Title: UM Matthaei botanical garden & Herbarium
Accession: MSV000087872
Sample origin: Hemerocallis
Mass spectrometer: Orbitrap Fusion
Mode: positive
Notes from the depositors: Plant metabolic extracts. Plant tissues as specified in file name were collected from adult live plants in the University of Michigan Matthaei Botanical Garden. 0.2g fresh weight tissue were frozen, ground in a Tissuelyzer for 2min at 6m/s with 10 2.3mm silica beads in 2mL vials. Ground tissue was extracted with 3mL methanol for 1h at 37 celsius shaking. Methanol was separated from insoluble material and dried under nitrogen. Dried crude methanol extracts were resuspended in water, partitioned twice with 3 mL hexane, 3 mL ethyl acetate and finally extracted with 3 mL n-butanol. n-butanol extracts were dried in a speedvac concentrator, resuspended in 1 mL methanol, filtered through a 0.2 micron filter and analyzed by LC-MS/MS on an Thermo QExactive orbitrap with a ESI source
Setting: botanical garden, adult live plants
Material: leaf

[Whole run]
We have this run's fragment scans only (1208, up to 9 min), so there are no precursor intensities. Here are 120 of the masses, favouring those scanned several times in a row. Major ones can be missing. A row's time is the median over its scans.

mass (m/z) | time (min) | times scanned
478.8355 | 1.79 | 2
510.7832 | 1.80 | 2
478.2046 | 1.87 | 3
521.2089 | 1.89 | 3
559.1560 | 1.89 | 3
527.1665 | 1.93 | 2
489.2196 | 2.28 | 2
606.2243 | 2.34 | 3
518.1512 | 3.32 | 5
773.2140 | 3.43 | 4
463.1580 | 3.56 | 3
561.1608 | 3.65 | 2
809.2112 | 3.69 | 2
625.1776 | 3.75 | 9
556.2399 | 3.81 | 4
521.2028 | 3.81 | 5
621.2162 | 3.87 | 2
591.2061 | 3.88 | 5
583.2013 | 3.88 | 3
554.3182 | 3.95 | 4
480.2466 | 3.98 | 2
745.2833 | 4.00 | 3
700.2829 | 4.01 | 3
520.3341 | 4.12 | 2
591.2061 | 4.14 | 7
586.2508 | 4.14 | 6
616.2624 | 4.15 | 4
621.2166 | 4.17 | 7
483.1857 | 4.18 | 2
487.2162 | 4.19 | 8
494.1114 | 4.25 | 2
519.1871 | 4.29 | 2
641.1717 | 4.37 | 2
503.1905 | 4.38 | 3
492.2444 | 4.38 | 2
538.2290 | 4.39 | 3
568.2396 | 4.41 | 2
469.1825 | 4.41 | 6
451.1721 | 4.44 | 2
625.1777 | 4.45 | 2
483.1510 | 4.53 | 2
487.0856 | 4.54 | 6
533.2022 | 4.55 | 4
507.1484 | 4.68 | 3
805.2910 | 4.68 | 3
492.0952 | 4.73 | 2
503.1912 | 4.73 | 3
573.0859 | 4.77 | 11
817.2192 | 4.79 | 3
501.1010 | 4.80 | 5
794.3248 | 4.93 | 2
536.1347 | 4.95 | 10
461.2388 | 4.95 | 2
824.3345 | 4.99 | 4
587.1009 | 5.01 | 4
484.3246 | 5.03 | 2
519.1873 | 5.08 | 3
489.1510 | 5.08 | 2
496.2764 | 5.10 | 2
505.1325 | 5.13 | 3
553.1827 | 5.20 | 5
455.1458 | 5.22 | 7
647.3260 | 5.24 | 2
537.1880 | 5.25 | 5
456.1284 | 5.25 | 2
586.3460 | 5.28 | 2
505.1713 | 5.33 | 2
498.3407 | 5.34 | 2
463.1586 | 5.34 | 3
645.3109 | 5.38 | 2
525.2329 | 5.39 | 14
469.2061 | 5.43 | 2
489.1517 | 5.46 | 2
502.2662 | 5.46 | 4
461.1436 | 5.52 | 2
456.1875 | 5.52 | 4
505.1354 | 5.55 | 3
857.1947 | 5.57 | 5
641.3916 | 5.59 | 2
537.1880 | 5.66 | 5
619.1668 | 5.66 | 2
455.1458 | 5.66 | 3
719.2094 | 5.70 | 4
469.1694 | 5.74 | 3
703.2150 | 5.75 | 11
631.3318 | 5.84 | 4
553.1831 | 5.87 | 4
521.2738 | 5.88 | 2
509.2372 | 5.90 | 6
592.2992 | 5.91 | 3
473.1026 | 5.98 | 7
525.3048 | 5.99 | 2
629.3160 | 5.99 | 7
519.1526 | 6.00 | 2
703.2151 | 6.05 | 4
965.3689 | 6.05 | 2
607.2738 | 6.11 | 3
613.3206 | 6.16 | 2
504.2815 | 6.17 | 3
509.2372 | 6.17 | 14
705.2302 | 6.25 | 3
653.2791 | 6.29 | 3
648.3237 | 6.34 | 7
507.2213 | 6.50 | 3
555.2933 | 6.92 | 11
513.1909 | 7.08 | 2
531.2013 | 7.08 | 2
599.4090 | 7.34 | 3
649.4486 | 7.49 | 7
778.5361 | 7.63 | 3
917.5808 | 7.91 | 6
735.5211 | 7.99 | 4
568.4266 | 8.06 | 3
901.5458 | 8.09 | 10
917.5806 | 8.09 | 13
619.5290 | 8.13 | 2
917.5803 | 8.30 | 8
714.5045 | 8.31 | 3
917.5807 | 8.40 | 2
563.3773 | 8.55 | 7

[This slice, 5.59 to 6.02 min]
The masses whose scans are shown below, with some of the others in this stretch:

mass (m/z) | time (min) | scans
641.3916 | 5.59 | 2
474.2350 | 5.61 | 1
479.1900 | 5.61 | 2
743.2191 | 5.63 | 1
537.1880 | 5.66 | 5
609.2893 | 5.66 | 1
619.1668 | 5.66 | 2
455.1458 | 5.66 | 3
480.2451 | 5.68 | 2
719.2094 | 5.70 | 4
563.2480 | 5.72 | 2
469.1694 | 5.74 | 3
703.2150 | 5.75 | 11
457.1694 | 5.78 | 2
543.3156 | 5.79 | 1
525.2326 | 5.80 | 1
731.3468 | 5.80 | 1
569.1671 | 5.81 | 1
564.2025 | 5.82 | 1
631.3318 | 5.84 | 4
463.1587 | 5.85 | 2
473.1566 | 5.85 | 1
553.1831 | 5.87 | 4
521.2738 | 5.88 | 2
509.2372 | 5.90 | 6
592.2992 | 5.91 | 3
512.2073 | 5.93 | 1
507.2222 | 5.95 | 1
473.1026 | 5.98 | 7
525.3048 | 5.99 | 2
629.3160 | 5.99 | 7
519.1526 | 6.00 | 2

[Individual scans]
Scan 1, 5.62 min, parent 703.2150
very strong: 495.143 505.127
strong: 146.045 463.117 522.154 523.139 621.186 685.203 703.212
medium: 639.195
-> Neutral losses: H2O to 685.203. Tentative formulas, best first: C36H35N2O13+, score 0.45; C24H39N4O20+, score 0.14.

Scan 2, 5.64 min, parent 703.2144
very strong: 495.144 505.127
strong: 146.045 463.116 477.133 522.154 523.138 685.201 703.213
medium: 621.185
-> Neutral losses: H2O to 685.201. Tentative formulas, best first: C36H35N2O13+, score 0.37.

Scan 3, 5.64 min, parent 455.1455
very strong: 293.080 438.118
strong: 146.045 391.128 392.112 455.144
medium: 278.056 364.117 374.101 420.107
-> Neutral losses: NH3 to 438.118, CH2O2 + H2O to 391.128. Tentative formulas, best first: C23H23N2O8+, score 0.66; C15H27N4O10S+, score 0.21. If C23H23N2O8+: fragments: 438.118 C23H20NO8+, 420.107 C23H18NO7+, 392.112 C22H18NO6+, 391.128 C22H19N2O5+, 374.101 C22H16NO5+, 364.117 C21H18NO5+, 293.080 C18H13O4+, 146.045 C5H8NO4+.

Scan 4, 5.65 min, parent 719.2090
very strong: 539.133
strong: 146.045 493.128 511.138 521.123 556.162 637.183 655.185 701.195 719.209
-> Tentative formulas, best first: C36H35N2O14+, score 0.58; C34H36N2NaO14+, score 0.41. The first would be C36H34N2O14 as [M+H]+. If C36H35N2O14+: fragment formulas: 701.195 C36H33N2O13+, 637.183 C35H29N2O10+, 556.162 C31H26NO9+, 521.123 C31H21O8+, 511.138 C30H23O8+, 493.128 C30H21O7+, 146.045 C5H8NO4+.

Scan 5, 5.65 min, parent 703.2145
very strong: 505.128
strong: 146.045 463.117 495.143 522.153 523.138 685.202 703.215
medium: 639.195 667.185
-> Neutral losses: H2O to 685.202. Tentative formulas, best first: C36H35N2O13+, score 0.45.

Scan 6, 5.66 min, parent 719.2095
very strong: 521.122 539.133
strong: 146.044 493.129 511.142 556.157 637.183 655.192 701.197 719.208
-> Neutral losses: H2O to 701.197, CH2O2 + H2O to 655.192. Tentative formulas, best first: C36H35N2O14+, score 0.39.

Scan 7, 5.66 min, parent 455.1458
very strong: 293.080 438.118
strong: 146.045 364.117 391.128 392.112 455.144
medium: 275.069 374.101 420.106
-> Neutral losses: NH3 to 438.118, CH2O2 + H2O to 391.128. Tentative formulas, best first: C23H23N2O8+, score 0.82; C15H27N4O10S+, score 0.16. If C23H23N2O8+: assigned product ions: 438.118 C23H20NO8+, 420.106 C23H18NO7+, 392.112 C22H18NO6+, 391.128 C22H19N2O5+, 374.101 C22H16NO5+, 364.117 C21H18NO5+, 293.080 C18H13O4+, 275.069 C18H11O3+, 146.045 C5H8NO4+.

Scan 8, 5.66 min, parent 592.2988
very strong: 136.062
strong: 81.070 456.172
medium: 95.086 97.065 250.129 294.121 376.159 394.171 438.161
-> Ion formula probably C27H46NO13+. A better scan would help confirm this.

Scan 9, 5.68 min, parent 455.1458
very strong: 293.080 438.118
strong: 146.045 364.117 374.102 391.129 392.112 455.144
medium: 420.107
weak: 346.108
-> Neutral losses: NH3 to 438.118, CH2O2 + H2O to 391.129. Tentative formulas, best first: C23H23N2O8+, score 0.75; C15H27N4O10S+, score 0.16. If C23H23N2O8+: assigned ions: 438.118 C23H20NO8+, 420.107 C23H18NO7+, 392.112 C22H18NO6+, 391.129 C22H19N2O5+, 374.102 C22H16NO5+, 364.117 C21H18NO5+, 293.080 C18H13O4+, 146.045 C5H8NO4+.

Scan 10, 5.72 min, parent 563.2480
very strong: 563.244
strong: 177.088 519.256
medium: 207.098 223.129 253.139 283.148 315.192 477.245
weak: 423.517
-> C27H40NaO11+; most likely C27H40O11 as [M+Na]+. No structure assigned.
Annotated peaks: 563.244 = C27H40NaO11+ (precursor); 519.256 = C26H40NaO9+ loss of CO2; 477.245 = C24H38NaO8+ loss of C3H2O3; 315.192 = C18H28NaO3+; 283.148 = C22H19+; 207.098 = C10H16NaO3+; 177.088 = C9H14NaO2+

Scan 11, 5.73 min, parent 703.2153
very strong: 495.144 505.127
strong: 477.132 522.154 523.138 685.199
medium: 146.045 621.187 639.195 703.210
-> Tentative formulas, best first: C36H35N2O13+, score 0.08.

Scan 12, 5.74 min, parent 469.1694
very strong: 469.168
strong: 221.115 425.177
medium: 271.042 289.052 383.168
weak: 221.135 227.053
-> C20H30NaO11+; most likely C20H30O11 as [M+Na]+. No structure assigned.
Annotated peaks: 469.168 = C20H30NaO11+ (precursor); 425.177 = C19H30NaO9+ loss of CO2; 383.168 = C17H28NaO8+ loss of C3H2O3; 289.052 = C9H14NaO9+ loss of C11H16O2; 271.042 = C9H12NaO8+ loss of C11H18O3; 227.053 = C8H12NaO6+; 221.115 = C11H18NaO3+

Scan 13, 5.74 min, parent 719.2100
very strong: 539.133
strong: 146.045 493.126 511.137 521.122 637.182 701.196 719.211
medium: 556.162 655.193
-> Neutral losses: CH2O2 + H2O to 655.193. Tentative formulas, best first: C36H35N2O14+, score 0.41.

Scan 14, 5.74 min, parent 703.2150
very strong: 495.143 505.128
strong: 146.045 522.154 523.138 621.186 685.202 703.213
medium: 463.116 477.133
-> Neutral losses: H2O to 685.202. Tentative formulas, best first: C36H35N2O13+, score 0.41.

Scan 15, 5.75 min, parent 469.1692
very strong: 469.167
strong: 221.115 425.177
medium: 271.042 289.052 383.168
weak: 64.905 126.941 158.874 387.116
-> C20H30NaO11+; most likely C20H30O11 as [M+Na]+. No structure assigned.
Annotated peaks: 469.167 = C20H30NaO11+ (precursor); 425.177 = C19H30NaO9+ loss of CO2; 383.168 = C17H28NaO8+ loss of C3H2O3; 271.042 = C9H12NaO8+ loss of C11H18O3; 221.115 = C11H18NaO3+

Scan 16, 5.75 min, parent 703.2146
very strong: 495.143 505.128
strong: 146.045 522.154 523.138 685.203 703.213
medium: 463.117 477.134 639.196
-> Neutral losses: H2O to 685.203. Tentative formulas, best first: C36H35N2O13+, score 0.40.

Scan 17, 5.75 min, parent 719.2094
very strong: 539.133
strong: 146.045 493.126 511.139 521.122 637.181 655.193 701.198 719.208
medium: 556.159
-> Neutral losses: H2O to 701.198, CH2O2 + H2O to 655.193. Tentative formulas, best first: C34H36N2NaO14+, score 0.44.

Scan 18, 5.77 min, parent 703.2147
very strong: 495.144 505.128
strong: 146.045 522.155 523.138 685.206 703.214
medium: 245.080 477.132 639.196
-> Neutral losses: H2O to 685.206, CH2O2 + H2O to 639.196. Tentative formulas, best first: C36H35N2O13+, score 0.44.

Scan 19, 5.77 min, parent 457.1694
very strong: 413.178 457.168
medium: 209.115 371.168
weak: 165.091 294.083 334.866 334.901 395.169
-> C19H30NaO11+; most likely C19H30O11 as [M+Na]+. No structure assigned.
Annotated peaks: 457.168 = C19H30NaO11+ (precursor); 413.178 = C18H30NaO9+ loss of CO2; 371.168 = C16H28NaO8+ loss of C3H2O3; 209.115 = C10H18NaO3+

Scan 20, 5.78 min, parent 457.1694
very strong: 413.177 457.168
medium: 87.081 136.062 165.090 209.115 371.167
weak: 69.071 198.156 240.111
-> C19H30NaO11+; most likely C19H30O11 as [M+Na]+. No structure assigned.
Annotated peaks: 457.168 = C19H30NaO11+ (precursor); 413.177 = C18H30NaO9+ loss of CO2; 371.167 = C16H28NaO8+ loss of C3H2O3; 209.115 = C10H18NaO3+; 87.081 = C5H11O+; 69.071 = C5H9+

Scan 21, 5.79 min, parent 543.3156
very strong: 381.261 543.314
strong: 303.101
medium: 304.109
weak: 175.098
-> Ion formula probably C26H48NaO10+.
Annotated peaks: 543.314 = C26H48NaO10+ (precursor); 381.261 = C20H38NaO5+ loss of C6H10O5

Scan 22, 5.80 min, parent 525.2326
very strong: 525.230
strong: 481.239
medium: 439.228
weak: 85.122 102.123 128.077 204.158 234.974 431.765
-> Ion formula probably C24H38NaO11+. This ion alone may not settle the call.
Annotated peaks: 525.230 = C24H38NaO11+ (precursor); 481.239 = C23H38NaO9+ loss of CO2

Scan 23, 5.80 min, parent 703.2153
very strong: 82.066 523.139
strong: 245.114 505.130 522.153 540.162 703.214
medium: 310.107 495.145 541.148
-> Small ions: 82.066 C5H8N+. Tentative formulas, best first: C24H39N4O20+, score 0.08.

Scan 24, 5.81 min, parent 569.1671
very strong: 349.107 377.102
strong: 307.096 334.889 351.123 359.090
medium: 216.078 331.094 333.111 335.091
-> Ion formula probably C29H29O12+.
Annotated peaks: 377.102 = C22H17O6+ loss of C7H12O6; 359.090 = C22H15O5+; 351.123 = C21H19O5+; 349.107 = C21H17O5+; 335.091 = C20H15O5+; 333.111 = C21H17O4+; 307.096 = C19H15O4+

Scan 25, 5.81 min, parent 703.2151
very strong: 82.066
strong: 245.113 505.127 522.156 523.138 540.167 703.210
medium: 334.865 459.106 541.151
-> Small ions: 82.066 C5H8N+. Tentative formulas, best first: C36H35N2O13+, score 0.32.

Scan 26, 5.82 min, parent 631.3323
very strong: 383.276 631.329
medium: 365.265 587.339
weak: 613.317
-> Tentative formulas, best first: C29H52NaO13+, score 0.09.

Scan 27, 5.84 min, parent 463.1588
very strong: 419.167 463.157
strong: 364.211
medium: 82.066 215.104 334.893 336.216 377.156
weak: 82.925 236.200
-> Ion formula probably C21H28NaO10+.
Annotated peaks: 463.157 = C21H28NaO10+ (precursor); 419.167 = C20H28NaO8+ loss of CO2; 377.156 = C18H26NaO7+ loss of C3H2O3; 215.104 = C12H16NaO2+

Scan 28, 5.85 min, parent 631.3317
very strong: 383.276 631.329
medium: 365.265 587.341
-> Neutral losses: CO2 to 587.341.

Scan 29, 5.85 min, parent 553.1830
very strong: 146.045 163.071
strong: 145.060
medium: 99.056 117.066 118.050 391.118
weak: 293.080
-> Small ions: 145.060 C5H9N2O3+, 118.050 C4H8NO3+, 117.066 C4H9N2O2+, 99.056 C4H7N2O+. Tentative formulas, best first: C28H29N2O10+, score 0.12.

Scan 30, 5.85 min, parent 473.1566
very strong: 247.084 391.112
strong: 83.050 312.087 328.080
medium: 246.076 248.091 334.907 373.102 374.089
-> Small ions: 83.050 C5H7O+. Tentative formulas, best first: C23H25N2O9+, score 0.33.

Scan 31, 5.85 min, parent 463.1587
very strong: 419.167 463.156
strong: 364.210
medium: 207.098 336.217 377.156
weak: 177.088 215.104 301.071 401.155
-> Ion formula probably C21H28NaO10+.
Annotated peaks: 463.156 = C21H28NaO10+ (precursor); 419.167 = C20H28NaO8+ loss of CO2; 377.156 = C18H26NaO7+ loss of C3H2O3; 215.104 = C12H16NaO2+; 207.098 = C10H16NaO3+

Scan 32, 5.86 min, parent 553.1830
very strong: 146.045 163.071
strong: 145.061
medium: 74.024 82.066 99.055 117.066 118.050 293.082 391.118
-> Small ions: 145.061 C5H9N2O3+, 118.050 C4H8NO3+, 117.066 C4H9N2O2+, 99.055 C4H7N2O+, 82.066 C5H8N+. Tentative formulas, best first: C28H29N2O10+, score 0.12.

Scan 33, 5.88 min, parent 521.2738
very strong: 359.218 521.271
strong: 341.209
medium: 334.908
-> Ion formula probably C26H42NaO9+.
Annotated peaks: 521.271 = C26H42NaO9+ (precursor); 359.218 = C20H32NaO4+ loss of C6H10O5; 341.209 = C20H30NaO3+ loss of C6H12O6

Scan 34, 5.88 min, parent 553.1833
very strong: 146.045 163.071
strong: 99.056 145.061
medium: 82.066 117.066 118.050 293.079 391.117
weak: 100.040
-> Small ions: 145.061 C5H9N2O3+, 118.050 C4H8NO3+, 99.056 C4H7N2O+, 82.066 C5H8N+.

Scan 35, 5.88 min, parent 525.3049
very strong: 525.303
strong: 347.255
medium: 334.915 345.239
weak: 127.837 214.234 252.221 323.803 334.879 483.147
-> C26H46NaO9+; most likely C26H46O9 as [M+Na]+. No structure assigned. A better scan would help confirm this.
Annotated peaks: 525.303 = C26H46NaO9+ (precursor); 347.255 = C20H36NaO3+ loss of C6H10O6; 345.239 = C20H34NaO3+ loss of C6H12O6

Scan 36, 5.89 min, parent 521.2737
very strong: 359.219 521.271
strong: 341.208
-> Ion formula probably C26H42NaO9+. A better scan would help confirm this.
Annotated peaks: 521.271 = C26H42NaO9+ (precursor); 359.219 = C20H32NaO4+ loss of C6H10O5; 341.208 = C20H30NaO3+ loss of C6H12O6

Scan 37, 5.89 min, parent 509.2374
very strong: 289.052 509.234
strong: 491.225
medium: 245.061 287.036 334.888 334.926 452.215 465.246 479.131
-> Ion formula probably C24H38NaO10+. A better scan would help confirm this.
Annotated peaks: 509.234 = C24H38NaO10+ (precursor); 491.225 = C24H36NaO9+ loss of H2O; 465.246 = C23H38NaO8+ loss of CO2; 289.052 = C9H14NaO9+

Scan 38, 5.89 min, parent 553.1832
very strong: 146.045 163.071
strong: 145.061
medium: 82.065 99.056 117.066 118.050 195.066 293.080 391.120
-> Small ions: 145.061 C5H9N2O3+, 118.050 C4H8NO3+, 117.066 C4H9N2O2+, 99.056 C4H7N2O+, 82.065 C5H8N+. Tentative formulas, best first: C28H29N2O10+, score 0.09.

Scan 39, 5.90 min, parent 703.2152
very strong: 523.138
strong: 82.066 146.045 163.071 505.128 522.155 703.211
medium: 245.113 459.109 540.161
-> Small ions: 82.066 C5H8N+. Tentative formulas, best first: C24H39N4O20+, score 0.12; C36H35N2O13+, score 0.10.

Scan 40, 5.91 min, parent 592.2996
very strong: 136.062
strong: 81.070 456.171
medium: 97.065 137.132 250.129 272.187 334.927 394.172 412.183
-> Small ions: 97.065 C6H9O+, 81.070 C6H9+.

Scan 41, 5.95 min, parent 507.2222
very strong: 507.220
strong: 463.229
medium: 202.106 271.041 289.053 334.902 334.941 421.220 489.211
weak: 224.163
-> Ion formula probably C24H36NaO10+.
Annotated peaks: 507.220 = C24H36NaO10+ (precursor); 489.211 = C24H34NaO9+ loss of H2O; 463.229 = C23H36NaO8+ loss of CO2; 421.220 = C21H34NaO7+ loss of C3H2O3; 289.053 = C9H14NaO9+

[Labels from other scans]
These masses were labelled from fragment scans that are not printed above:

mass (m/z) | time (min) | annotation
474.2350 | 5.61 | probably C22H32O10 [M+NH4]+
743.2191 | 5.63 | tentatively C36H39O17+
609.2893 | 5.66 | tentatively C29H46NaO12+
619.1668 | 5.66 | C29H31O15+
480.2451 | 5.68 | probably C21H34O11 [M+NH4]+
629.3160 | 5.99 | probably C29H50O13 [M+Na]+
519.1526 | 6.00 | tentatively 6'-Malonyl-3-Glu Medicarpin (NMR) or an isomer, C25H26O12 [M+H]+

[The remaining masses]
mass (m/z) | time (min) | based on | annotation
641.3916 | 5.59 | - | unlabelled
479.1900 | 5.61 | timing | probably [M+Na]+ of the molecule that gives 474.2350 (C22H32O10)
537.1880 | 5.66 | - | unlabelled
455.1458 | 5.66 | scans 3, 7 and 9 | unlabelled
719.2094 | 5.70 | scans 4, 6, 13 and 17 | unlabelled
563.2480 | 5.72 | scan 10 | probably C27H40O11 [M+Na]+
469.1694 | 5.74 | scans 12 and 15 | probably C20H30O11 [M+Na]+
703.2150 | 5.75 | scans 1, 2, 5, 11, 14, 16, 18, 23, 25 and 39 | unlabelled
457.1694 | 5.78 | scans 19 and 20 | probably C19H30O11 [M+Na]+
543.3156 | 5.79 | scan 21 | tentatively C26H48NaO10+
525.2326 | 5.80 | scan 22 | tentatively C24H38NaO11+
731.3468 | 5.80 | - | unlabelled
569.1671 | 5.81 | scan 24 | tentatively C29H29O12+
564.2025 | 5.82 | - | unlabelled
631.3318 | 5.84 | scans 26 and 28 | unlabelled
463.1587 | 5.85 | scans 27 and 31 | tentatively C21H28NaO10+
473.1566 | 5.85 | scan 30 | unlabelled
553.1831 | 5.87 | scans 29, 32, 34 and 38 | unlabelled
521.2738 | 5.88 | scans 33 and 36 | tentatively C26H42NaO9+
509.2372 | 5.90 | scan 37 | tentatively C24H38NaO10+
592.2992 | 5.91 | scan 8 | tentatively C27H46NO13+
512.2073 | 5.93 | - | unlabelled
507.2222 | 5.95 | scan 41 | tentatively C24H36NaO10+
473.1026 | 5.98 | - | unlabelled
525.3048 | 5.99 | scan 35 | probably C26H46O9 [M+Na]+

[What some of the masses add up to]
- At 5.61 min, 2 masses probably come from one molecule, C22H32O10: 474.2350 [M+NH4]+ and 479.1900 [M+Na]+.